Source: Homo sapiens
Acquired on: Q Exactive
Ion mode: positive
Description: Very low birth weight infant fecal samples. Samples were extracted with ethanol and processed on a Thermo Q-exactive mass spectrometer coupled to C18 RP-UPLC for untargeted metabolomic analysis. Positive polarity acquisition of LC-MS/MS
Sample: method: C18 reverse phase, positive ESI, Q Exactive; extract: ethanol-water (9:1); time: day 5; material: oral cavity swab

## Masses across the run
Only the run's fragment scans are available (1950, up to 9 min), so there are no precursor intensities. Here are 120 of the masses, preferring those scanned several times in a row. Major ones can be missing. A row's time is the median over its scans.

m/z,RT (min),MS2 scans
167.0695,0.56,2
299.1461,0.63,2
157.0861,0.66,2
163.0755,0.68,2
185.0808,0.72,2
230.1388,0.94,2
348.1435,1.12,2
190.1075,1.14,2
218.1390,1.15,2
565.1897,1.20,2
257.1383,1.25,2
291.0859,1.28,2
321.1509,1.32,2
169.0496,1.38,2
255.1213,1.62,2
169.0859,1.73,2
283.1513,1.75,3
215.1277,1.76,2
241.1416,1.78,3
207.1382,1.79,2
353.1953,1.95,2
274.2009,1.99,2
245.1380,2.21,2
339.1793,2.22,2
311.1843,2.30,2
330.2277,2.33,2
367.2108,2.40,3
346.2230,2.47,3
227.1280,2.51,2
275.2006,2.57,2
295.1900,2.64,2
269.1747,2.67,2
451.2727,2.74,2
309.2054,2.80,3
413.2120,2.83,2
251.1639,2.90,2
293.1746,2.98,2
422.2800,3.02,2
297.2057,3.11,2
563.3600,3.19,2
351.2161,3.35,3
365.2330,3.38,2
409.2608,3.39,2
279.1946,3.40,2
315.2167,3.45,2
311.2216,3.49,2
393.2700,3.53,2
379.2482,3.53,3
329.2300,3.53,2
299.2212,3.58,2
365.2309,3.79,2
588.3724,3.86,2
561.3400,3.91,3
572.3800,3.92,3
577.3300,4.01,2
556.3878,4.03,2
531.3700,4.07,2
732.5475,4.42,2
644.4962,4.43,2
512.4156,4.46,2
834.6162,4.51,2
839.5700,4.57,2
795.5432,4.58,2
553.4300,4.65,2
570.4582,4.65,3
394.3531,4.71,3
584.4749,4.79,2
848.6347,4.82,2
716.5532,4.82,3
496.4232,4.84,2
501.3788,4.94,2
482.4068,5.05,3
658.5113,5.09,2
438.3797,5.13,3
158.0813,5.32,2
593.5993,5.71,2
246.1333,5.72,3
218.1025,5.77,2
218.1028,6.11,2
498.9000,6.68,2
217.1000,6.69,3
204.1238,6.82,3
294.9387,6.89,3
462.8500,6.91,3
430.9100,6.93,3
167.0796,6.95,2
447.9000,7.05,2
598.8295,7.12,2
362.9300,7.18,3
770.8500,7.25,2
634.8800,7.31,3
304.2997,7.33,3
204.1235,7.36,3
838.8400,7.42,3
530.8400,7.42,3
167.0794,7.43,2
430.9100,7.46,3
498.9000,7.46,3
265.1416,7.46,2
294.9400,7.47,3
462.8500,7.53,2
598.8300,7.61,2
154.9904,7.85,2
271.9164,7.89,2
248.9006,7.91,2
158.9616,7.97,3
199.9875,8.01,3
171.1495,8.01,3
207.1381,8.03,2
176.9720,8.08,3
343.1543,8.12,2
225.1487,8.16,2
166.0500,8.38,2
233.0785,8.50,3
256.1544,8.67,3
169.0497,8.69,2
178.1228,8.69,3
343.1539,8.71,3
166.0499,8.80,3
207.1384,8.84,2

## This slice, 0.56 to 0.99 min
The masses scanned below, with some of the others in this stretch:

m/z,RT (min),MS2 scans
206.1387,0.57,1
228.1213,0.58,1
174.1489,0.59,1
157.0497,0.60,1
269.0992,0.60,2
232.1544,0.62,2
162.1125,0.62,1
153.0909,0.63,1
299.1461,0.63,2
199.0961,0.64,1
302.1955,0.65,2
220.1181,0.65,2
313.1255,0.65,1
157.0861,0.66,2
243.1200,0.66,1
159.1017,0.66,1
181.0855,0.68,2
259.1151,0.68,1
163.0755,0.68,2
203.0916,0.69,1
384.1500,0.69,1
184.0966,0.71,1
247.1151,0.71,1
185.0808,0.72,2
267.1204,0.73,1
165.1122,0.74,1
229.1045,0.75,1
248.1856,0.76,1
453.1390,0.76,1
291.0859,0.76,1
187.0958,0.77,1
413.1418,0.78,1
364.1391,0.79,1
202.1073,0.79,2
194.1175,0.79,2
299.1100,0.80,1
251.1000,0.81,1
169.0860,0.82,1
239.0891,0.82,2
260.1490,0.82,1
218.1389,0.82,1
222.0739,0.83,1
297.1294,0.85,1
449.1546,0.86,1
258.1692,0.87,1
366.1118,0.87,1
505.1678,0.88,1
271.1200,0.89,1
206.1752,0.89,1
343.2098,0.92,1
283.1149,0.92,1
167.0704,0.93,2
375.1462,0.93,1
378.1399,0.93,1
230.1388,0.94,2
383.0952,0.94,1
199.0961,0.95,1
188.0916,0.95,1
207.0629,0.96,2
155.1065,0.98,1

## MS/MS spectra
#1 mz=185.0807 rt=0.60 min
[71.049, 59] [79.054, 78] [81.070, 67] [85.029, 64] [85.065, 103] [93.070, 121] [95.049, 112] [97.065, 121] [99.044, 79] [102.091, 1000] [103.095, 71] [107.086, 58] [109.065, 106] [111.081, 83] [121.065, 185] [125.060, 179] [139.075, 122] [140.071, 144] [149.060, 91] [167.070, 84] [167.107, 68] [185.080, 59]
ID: The ion is C9H13O4+.

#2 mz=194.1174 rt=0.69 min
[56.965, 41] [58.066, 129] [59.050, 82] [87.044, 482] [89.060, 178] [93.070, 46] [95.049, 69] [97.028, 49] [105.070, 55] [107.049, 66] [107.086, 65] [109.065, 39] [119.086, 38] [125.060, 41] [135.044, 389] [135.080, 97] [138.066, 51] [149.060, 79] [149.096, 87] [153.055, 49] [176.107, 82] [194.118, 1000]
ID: The ion is C11H16NO2+.
Peak formulas, by exact mass: 194.118 = precursor | 176.107 = C11H14NO+ | 149.096 = C10H13O+ | 149.060 = C9H9O2+ | 135.080 = C9H11O+ | 135.044 = C8H7O2+ | 125.060 = C7H9O2+ | 119.086 = C9H11+ | 109.065 = C7H9O+ | 107.086 = C8H11+ | 107.049 = C7H7O+ | 105.070 = C8H9+ | 97.028 = C5H5O2+ | 95.049 = C6H7O+ | 93.070 = C7H9+ | 87.044 = C4H7O2+ | 59.050 = C3H7O+

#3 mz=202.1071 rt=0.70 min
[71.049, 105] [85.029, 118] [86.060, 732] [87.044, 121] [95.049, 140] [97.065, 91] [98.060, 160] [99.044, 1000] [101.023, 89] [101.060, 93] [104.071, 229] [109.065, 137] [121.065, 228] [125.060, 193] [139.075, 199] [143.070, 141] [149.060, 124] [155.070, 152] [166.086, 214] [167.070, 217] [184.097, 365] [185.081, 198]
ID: The ion is C9H16NO4+.
Peak formulas, by exact mass: 185.081 = C9H13O4+ | 184.097 = C9H14NO3+ | 167.070 = C9H11O3+ | 166.086 = C9H12NO2+ | 155.070 = C8H11O3+ | 149.060 = C9H9O2+ | 143.070 = C7H11O3+ | 139.075 = C8H11O2+ | 125.060 = C7H9O2+ | 121.065 = C8H9O+ | 109.065 = C7H9O+ | 104.071 = C4H10NO2+ | 101.060 = C5H9O2+ | 101.023 = C4H5O3+ | 99.044 = C5H7O2+ | 98.060 = C5H8NO+ | 97.065 = C6H9O+ | 95.049 = C6H7O+ | 87.044 = C4H7O2+ | 86.060 = C4H8NO+ | 85.029 = C4H5O2+ | 71.049 = C4H7O+

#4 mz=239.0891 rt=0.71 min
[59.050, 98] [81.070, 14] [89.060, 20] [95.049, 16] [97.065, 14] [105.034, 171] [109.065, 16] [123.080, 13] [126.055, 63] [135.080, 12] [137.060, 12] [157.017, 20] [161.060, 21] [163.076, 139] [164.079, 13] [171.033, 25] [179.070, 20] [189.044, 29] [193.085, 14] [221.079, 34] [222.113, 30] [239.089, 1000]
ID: Best ion formula, uncertain: C10H16NaO5+. This scan alone may not settle the call.
Peak formulas, by exact mass: 239.089 = precursor | 221.079 = C10H14NaO4+ | 179.070 = C10H11O3+ | 163.076 = C10H11O2+ | 161.060 = C10H9O2+ | 137.060 = C8H9O2+ | 135.080 = C9H11O+ | 109.065 = C7H9O+ | 105.034 = C7H5O+ | 97.065 = C6H9O+ | 95.049 = C6H7O+ | 89.060 = C4H9O2+ | 81.070 = C6H9+ | 59.050 = C3H7O+

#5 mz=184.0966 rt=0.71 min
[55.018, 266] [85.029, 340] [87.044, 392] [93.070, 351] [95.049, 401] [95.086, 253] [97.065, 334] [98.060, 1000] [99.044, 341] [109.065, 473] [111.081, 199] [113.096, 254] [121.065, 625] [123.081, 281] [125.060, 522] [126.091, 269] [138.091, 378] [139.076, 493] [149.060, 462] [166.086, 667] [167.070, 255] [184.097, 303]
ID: The ion is C9H14NO3+.
Peak formulas, by exact mass: 184.097 = precursor | 167.070 = C9H11O3+ | 166.086 = C9H12NO2+ | 149.060 = C9H9O2+ | 139.076 = C8H11O2+ | 138.091 = C8H12NO+ | 126.091 = C7H12NO+ | 125.060 = C7H9O2+ | 121.065 = C8H9O+ | 113.096 = C7H13O+ | 111.081 = C7H11O+ | 109.065 = C7H9O+ | 99.044 = C5H7O2+ | 98.060 = C5H8NO+ | 97.065 = C6H9O+ | 95.086 = C7H11+ | 95.049 = C6H7O+ | 93.070 = C7H9+ | 87.044 = C4H7O2+ | 85.029 = C4H5O2+ | 55.018 = C3H3O+

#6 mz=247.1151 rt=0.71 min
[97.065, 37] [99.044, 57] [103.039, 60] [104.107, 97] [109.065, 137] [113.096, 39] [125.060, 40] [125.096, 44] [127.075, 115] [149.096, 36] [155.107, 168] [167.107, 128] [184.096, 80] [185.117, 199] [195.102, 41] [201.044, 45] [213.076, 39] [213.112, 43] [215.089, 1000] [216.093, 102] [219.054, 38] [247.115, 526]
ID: Best ion formula, uncertain: C9H20NaO6+. This scan alone may not settle the call.
Peak formulas, by exact mass: 247.115 = precursor | 215.089 = C8H16NaO5+ | 155.107 = C9H15O2+ | 127.075 = C7H11O2+ | 109.065 = C7H9O+ | 103.039 = C4H7O3+ | 99.044 = C5H7O2+

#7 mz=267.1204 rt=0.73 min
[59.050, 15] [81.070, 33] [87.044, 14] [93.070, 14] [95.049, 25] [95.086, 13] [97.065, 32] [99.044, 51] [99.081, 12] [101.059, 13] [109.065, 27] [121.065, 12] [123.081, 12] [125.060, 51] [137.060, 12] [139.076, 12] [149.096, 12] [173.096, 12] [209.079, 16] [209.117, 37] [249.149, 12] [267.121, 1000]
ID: Best ion formula, uncertain: C12H20NaO5+.
Peak formulas, by exact mass: 267.121 = precursor | 209.117 = C12H17O3+ | 209.079 = C9H14NaO4+ | 173.096 = C12H13O+ | 149.096 = C10H13O+ | 139.076 = C8H11O2+ | 137.060 = C8H9O2+ | 125.060 = C7H9O2+ | 121.065 = C8H9O+ | 109.065 = C7H9O+ | 101.059 = C5H9O2+ | 99.081 = C6H11O+ | 99.044 = C5H7O2+ | 97.065 = C6H9O+ | 95.086 = C7H11+ | 95.049 = C6H7O+ | 93.070 = C7H9+ | 87.044 = C4H7O2+ | 81.070 = C6H9+ | 59.050 = C3H7O+

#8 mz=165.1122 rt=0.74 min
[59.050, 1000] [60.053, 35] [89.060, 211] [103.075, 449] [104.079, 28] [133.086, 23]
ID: [M+H]+ of C7H16O4, probably Triethylene glycol monomethyl ether, COCCOCCOCCO. Class: Organooxygen compounds.
Peak formulas, by exact mass: 103.075 = C5H11O2+ (piece *CCOCCOC) | 89.060 = C4H9O2+ | 59.050 = C3H7O+
Structure candidates for C7H16O4 [M+H]+, most likely first: Triethylene glycol monomethyl ether, COCCOCCOCCO, p=0.75 | other, p=0.25

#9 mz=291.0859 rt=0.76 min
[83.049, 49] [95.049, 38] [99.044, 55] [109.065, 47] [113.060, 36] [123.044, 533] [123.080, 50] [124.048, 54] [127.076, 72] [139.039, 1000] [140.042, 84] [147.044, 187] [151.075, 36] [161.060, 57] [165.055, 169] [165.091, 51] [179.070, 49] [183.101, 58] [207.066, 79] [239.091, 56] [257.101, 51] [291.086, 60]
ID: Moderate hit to epicatechin, Oc1cc(C2Oc3cc(O)cc(O)c3CC2O)ccc1O; C15H14O6 as [M+H]+. The formula is firmer than the structure. Alternative with the same formula: 3`,4,4`,5,7-Pentahydroxyflavan (Oc1cc(O)c2c(c1)OC(c1ccc(O)c(O)c1)CC2O).
Peak formulas, by exact mass: 291.086 = precursor | 207.066 = C11H11O4+ | 179.070 = C10H11O3+ | 165.055 = C9H9O3+ | 161.060 = C10H9O2+ | 147.044 = C9H7O2+ | 139.039 = C7H7O3+ | 123.044 = C7H7O2+ | 95.049 = C6H7O+

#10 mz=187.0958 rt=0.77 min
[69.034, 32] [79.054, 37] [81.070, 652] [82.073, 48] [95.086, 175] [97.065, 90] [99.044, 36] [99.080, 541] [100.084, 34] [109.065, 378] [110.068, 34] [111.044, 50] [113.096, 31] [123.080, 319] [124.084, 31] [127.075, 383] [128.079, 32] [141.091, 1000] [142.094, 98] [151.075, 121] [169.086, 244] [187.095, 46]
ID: The ion is C9H15O4+.
Peak formulas, by exact mass: 187.095 = precursor | 169.086 = C9H13O3+ | 151.075 = C9H11O2+ | 141.091 = C8H13O2+ | 127.075 = C7H11O2+ | 111.044 = C6H7O2+ | 109.065 = C7H9O+ | 99.080 = C6H11O+ | 97.065 = C6H9O+ | 95.086 = C7H11+ | 81.070 = C6H9+

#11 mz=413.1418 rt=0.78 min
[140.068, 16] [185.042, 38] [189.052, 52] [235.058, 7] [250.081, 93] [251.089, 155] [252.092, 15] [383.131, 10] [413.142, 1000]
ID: Ion C17H26NaO10+, likely [M+Na]+ of C17H26O10; structure open.
Peak formulas, by exact mass: 413.142 = precursor | 383.131 = C16H24NaO9+ | 251.089 = C11H16NaO5+ | 250.081 = C11H15NaO5+• | 235.058 = C10H12NaO5+ | 189.052 = C9H10NaO3+ | 185.042 = C6H10NaO5+
Structure candidates for C17H26O10 [M+Na]+, most likely first: COc1cc(CC(O)CO)cc(OC)c1OC1OC(CO)C(O)C(O)C1O, p=0.48 | other, p=0.52

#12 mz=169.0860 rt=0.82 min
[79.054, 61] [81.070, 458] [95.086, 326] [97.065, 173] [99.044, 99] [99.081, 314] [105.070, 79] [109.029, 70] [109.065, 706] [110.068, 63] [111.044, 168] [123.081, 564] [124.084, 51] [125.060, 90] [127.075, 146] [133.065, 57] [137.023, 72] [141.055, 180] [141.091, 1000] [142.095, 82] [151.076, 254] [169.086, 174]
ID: The ion is C9H13O3+.
Peak formulas, by exact mass: 169.086 = precursor | 151.076 = C9H11O2+ | 141.091 = C8H13O2+ | 141.055 = C7H9O3+ | 133.065 = C9H9O+ | 127.075 = C7H11O2+ | 125.060 = C7H9O2+ | 111.044 = C6H7O2+ | 109.065 = C7H9O+ | 109.029 = C6H5O2+ | 105.070 = C8H9+ | 99.081 = C6H11O+ | 99.044 = C5H7O2+ | 97.065 = C6H9O+ | 95.086 = C7H11+ | 81.070 = C6H9+ | 79.054 = C6H7+

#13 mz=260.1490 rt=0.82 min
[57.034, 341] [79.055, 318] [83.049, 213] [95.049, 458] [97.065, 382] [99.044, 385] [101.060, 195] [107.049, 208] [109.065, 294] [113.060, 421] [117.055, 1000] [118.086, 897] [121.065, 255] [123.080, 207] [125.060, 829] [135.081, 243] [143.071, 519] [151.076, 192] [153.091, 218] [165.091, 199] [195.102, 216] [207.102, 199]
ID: Best ion formula, uncertain: C12H22NO5+.
Peak formulas, by exact mass: 207.102 = C12H15O3+ | 195.102 = C11H15O3+ | 165.091 = C10H13O2+ | 153.091 = C9H13O2+ | 151.076 = C9H11O2+ | 143.071 = C7H11O3+ | 135.081 = C9H11O+ | 125.060 = C7H9O2+ | 121.065 = C8H9O+ | 117.055 = C5H9O3+ | 113.060 = C6H9O2+ | 109.065 = C7H9O+ | 107.049 = C7H7O+ | 101.060 = C5H9O2+ | 99.044 = C5H7O2+ | 97.065 = C6H9O+ | 95.049 = C6H7O+ | 83.049 = C5H7O+ | 79.055 = C6H7+ | 57.034 = C3H5O+

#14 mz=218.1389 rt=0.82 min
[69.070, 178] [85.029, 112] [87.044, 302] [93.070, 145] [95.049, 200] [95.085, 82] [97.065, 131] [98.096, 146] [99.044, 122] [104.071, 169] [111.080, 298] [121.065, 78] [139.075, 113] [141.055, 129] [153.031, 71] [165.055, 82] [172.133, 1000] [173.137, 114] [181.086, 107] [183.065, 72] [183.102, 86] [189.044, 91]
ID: The ion is C10H20NO4+. Class: Carboxylic acids and derivatives.
Peak formulas, by exact mass: 183.102 = C10H15O3+ | 172.133 = C9H18NO2+ | 141.055 = C7H9O3+ | 139.075 = C8H11O2+ | 121.065 = C8H9O+ | 111.080 = C7H11O+ | 104.071 = C4H10NO2+ | 99.044 = C5H7O2+ | 98.096 = C6H12N+ | 97.065 = C6H9O+ | 95.085 = C7H11+ | 95.049 = C6H7O+ | 93.070 = C7H9+ | 87.044 = C4H7O2+ | 85.029 = C4H5O2+ | 69.070 = C5H9+

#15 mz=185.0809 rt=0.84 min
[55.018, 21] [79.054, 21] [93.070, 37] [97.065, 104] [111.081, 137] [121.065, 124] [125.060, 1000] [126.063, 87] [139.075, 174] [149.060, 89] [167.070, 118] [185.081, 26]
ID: The ion is C9H13O4+.
Peak formulas, by exact mass: 185.081 = precursor | 167.070 = C9H11O3+ | 149.060 = C9H9O2+ | 139.075 = C8H11O2+ | 125.060 = C7H9O2+ | 121.065 = C8H9O+ | 111.081 = C7H11O+ | 97.065 = C6H9O+

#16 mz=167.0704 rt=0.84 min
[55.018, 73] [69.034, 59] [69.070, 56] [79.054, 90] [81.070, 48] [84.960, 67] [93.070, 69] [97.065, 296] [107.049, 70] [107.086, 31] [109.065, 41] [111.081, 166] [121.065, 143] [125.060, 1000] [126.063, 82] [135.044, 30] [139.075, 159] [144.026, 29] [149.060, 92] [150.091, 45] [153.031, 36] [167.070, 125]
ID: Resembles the [M+H-H2O]+ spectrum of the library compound (CC1(C)C2CCC1(C(=O)O)C(=O)C2, m/z 165.0910); the precursor differs by +O -CH2. That gives C9H11O3+. The formula is firmer than the structure.
Peak formulas, by exact mass: 167.070 = precursor | 149.060 = C9H9O2+ | 139.075 = C8H11O2+ | 125.060 = C7H9O2+ | 121.065 = C8H9O+ | 111.081 = C7H11O+ | 109.065 = C7H9O+ | 107.049 = C7H7O+ | 97.065 = C6H9O+ | 93.070 = C7H9+ | 81.070 = C6H9+ | 79.054 = C6H7+ | 69.070 = C5H9+ | 69.034 = C4H5O+ | 55.018 = C3H3O+

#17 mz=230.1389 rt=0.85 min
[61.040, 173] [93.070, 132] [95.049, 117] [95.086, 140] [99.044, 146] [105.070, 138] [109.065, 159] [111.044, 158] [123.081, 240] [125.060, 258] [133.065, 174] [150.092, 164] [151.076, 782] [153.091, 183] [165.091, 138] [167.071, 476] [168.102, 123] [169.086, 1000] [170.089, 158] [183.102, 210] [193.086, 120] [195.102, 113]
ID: Ion C11H20NO4+, likely [M+NH4]+ of C11H16O4; structure open.
Peak formulas, by exact mass: 195.102 = C11H15O3+ | 183.102 = C10H15O3+ | 169.086 = C9H13O3+ | 168.102 = C9H14NO2+ | 167.071 = C9H11O3+ | 165.091 = C10H13O2+ | 153.091 = C9H13O2+ | 151.076 = C9H11O2+ | 150.092 = C9H12NO+ | 133.065 = C9H9O+ | 125.060 = C7H9O2+ | 111.044 = C6H7O2+ | 109.065 = C7H9O+ | 105.070 = C8H9+ | 99.044 = C5H7O2+ | 95.086 = C7H11+ | 95.049 = C6H7O+ | 93.070 = C7H9+

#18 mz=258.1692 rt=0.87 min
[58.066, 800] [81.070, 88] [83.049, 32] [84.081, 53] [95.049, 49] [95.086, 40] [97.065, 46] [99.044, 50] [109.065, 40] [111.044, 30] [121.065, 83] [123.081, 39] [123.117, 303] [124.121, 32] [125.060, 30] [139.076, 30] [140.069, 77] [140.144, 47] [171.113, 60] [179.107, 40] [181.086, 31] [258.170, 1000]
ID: Best ion formula, uncertain: C13H24NO4+.
Peak formulas, by exact mass: 258.170 = precursor | 179.107 = C11H15O2+ | 140.144 = C9H18N+ | 123.117 = C9H15+ | 121.065 = C8H9O+ | 109.065 = C7H9O+ | 99.044 = C5H7O2+ | 97.065 = C6H9O+ | 95.086 = C7H11+ | 95.049 = C6H7O+ | 84.081 = C5H10N+ | 81.070 = C6H9+ | 58.066 = C3H8N+
Structure candidates for C13H23NO4 [M+H]+, most likely first: 4-oxo-4-(2,2,6,6-tetramethylpiperidin-4-yl)oxybutanoic acid, CC1(C)CC(OC(=O)CCC(=O)O)CC(C)(C)N1, p=0.15 | COC(=O)CC(=O)OC1CC(C)(C)NC(C)(C)C1, p=0.03 | other, p=0.82

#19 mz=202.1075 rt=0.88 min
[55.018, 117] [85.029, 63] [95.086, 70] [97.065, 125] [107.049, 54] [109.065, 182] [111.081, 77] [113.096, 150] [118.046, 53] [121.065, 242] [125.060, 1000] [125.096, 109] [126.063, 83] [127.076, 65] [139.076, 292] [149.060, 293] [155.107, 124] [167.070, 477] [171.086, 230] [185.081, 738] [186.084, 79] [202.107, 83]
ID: The ion is C9H16NO4+.
Peak formulas, by exact mass: 202.107 = precursor | 185.081 = C9H13O4+ | 167.070 = C9H11O3+ | 149.060 = C9H9O2+ | 139.076 = C8H11O2+ | 127.076 = C7H11O2+ | 125.060 = C7H9O2+ | 121.065 = C8H9O+ | 113.096 = C7H13O+ | 111.081 = C7H11O+ | 109.065 = C7H9O+ | 107.049 = C7H7O+ | 97.065 = C6H9O+ | 95.086 = C7H11+ | 85.029 = C4H5O2+ | 55.018 = C3H3O+

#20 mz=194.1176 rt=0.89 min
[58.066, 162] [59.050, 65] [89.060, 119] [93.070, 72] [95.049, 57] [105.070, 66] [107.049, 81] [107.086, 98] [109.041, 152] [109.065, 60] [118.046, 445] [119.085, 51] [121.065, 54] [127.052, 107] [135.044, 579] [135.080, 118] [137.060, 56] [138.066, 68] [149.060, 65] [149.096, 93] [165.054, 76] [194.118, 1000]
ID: The ion is C11H16NO2+.
Peak formulas, by exact mass: 194.118 = precursor | 149.096 = C10H13O+ | 149.060 = C9H9O2+ | 137.060 = C8H9O2+ | 135.080 = C9H11O+ | 135.044 = C8H7O2+ | 121.065 = C8H9O+ | 119.085 = C9H11+ | 109.065 = C7H9O+ | 107.086 = C8H11+ | 107.049 = C7H7O+ | 105.070 = C8H9+ | 95.049 = C6H7O+ | 93.070 = C7H9+ | 59.050 = C3H7O+

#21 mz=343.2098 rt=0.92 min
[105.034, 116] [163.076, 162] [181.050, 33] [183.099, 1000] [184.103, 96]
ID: The ion is C16H32NaO6+.
Peak formulas, by exact mass: 183.099 = C8H16NaO3+ | 163.076 = C10H11O2+ | 105.034 = C7H5O+

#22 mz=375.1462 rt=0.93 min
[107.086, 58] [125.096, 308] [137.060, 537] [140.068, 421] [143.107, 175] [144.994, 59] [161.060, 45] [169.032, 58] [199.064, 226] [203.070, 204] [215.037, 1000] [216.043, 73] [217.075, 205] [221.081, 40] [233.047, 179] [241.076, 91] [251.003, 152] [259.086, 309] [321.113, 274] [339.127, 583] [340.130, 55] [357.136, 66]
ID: Fragments with one fitting formula: 143.107 C8H15O2+, 107.086 C8H11+. No formula scored well. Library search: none.

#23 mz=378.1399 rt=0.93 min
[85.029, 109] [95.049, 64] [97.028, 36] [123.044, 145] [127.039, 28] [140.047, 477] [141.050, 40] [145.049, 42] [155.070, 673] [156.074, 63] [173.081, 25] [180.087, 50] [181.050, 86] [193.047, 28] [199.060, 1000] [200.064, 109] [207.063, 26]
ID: Glucosyringic acid, COc1cc(C(=O)O)cc(OC)c1OC1OC(CO)C(O)C(O)C1O or a close isomer (C15H20O10, [M+NH4]+). Class: Tannins.
Peak formulas, by exact mass: 199.060 = C9H11O5+ | 181.050 = C9H9O4+ | 180.087 = C6H14NO5+ | 155.070 = C8H11O3+ | 145.049 = C6H9O4+ | 140.047 = C7H8O3+• | 123.044 = C7H7O2+ | 95.049 = C6H7O+ | 85.029 = C4H5O2+
Structure candidates for C15H20O10 [M+NH4]+, most likely first: Glucosyringic acid, COc1cc(C(=O)O)cc(OC)c1OC1OC(CO)C(O)C(O)C1O, p=0.40 | Benzoic acid + 1O, 2MeO, O-Hex, COc1cc(C(=O)OC2OC(CO)C(O)C(O)C2O)cc(OC)c1O, p=0.12 | other, p=0.48

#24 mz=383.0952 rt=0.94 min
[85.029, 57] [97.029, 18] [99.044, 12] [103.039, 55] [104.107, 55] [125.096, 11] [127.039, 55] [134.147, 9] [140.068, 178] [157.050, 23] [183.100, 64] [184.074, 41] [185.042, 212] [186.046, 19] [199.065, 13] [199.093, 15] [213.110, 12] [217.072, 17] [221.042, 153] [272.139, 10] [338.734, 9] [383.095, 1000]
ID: Elutes with scan 23, and the two masses fit one molecule, C15H20O10, as [M+NH4]+ there and [M+Na]+ here. So this ion is probably C15H20NaO10+.
Peak formulas, by exact mass: 383.095 = precursor | 221.042 = C9H10NaO5+ | 199.093 = C8H16NaO4+ | 185.042 = C6H10NaO5+ | 183.100 = C8H16NaO3+ | 157.050 = C7H9O4+ | 127.039 = C6H7O3+ | 103.039 = C4H7O3+ | 99.044 = C5H7O2+ | 97.029 = C5H5O2+ | 85.029 = C4H5O2+
Structure candidates for C15H20O10 [M+Na]+, most likely first: Glucosyringic acid, COc1cc(C(=O)O)cc(OC)c1OC1OC(CO)C(O)C(O)C1O, p=0.06 | Benzoic acid + 1O, 2MeO, O-Hex, COc1cc(C(=O)OC2OC(CO)C(O)C(O)C2O)cc(OC)c1O, p=0.04 | other, p=0.90

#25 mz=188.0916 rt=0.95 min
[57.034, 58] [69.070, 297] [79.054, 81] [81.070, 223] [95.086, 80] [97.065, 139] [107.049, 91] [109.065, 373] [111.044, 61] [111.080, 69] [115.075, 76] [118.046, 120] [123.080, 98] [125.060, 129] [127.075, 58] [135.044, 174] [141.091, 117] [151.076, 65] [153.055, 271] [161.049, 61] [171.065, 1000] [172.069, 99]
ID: Ion C8H14NO4+, likely [M+NH4]+ of C8H10O4; structure open.
Peak formulas, by exact mass: 171.065 = C8H11O4+ | 153.055 = C8H9O3+ | 135.044 = C8H7O2+ | 127.075 = C7H11O2+ | 125.060 = C7H9O2+ | 115.075 = C6H11O2+ | 111.080 = C7H11O+ | 111.044 = C6H7O2+ | 109.065 = C7H9O+ | 107.049 = C7H7O+ | 97.065 = C6H9O+ | 95.086 = C7H11+ | 81.070 = C6H9+ | 79.054 = C6H7+ | 69.070 = C5H9+ | 57.034 = C3H5O+

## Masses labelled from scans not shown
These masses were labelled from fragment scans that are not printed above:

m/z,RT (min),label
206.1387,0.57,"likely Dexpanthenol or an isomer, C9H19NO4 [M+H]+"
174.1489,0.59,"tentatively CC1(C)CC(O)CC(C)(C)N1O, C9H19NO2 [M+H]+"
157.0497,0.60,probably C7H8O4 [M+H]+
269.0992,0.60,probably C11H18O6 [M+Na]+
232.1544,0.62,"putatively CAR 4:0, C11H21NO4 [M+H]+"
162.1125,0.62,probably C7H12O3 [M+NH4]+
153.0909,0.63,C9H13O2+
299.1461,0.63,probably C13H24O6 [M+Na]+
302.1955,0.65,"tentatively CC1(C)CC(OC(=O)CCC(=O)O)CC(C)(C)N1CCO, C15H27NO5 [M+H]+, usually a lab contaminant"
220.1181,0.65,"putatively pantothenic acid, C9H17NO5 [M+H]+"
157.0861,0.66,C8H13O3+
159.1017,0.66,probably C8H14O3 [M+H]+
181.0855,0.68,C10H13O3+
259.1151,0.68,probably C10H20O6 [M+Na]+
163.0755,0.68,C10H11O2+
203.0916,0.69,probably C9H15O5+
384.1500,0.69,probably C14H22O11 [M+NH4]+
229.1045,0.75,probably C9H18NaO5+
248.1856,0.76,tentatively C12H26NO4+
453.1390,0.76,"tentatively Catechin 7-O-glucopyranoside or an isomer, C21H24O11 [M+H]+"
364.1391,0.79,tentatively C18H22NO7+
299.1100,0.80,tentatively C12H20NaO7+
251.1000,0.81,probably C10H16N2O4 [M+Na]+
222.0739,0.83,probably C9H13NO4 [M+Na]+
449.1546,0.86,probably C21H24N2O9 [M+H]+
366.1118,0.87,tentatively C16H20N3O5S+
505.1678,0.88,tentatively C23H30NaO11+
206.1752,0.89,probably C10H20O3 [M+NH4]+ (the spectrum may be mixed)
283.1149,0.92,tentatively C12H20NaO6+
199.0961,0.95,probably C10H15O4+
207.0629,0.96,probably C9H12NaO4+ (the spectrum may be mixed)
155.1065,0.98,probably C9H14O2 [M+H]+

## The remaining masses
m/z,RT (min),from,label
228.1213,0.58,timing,probably [M+Na]+ of the molecule that gives 206.1387 (likely Dexpanthenol or an isomer)
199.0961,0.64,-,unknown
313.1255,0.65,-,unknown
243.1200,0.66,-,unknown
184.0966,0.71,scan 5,C9H14NO3+
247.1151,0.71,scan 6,tentatively C9H20NaO6+
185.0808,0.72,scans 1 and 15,probably C9H13O4+
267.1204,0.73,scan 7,tentatively C12H20NaO5+
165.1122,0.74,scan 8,"likely Triethylene glycol monomethyl ether, C7H16O4 [M+H]+, usually a lab contaminant"
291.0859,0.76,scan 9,"tentatively epicatechin or an isomer, C15H14O6 [M+H]+"
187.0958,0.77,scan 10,C9H15O4+
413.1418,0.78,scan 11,probably C17H26O10 [M+Na]+
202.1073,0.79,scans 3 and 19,C9H16NO4+
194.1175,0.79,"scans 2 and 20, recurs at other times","C11H16NO2+ (perhaps background, or a peak's tail)"
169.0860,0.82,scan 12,C9H13O3+
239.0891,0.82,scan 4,tentatively C10H16NaO5+
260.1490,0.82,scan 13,tentatively C12H22NO5+
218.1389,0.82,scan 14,C10H20NO4+
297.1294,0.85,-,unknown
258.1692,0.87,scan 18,tentatively C13H24NO4+
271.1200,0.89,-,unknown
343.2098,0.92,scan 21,C16H32NaO6+
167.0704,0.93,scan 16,C9H11O3+
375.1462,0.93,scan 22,unknown
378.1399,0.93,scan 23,"Glucosyringic acid or an isomer, C15H20O10 [M+NH4]+"
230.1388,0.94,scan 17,probably C11H16O4 [M+NH4]+
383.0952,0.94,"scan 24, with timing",probably [M+Na]+ of the molecule that gives 378.1399 (Glucosyringic acid or an isomer)
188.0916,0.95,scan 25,probably C8H10O4 [M+NH4]+

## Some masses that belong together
- At 0.57 min, 2 masses probably come from one molecule, likely Dexpanthenol or an isomer (C9H19NO4): 206.1387 [M+H]+ and 228.1213 [M+Na]+.
- At 0.93 min, 2 masses probably come from one molecule, Glucosyringic acid or an isomer (C15H20O10): 378.1399 [M+NH4]+ and 383.0952 [M+Na]+.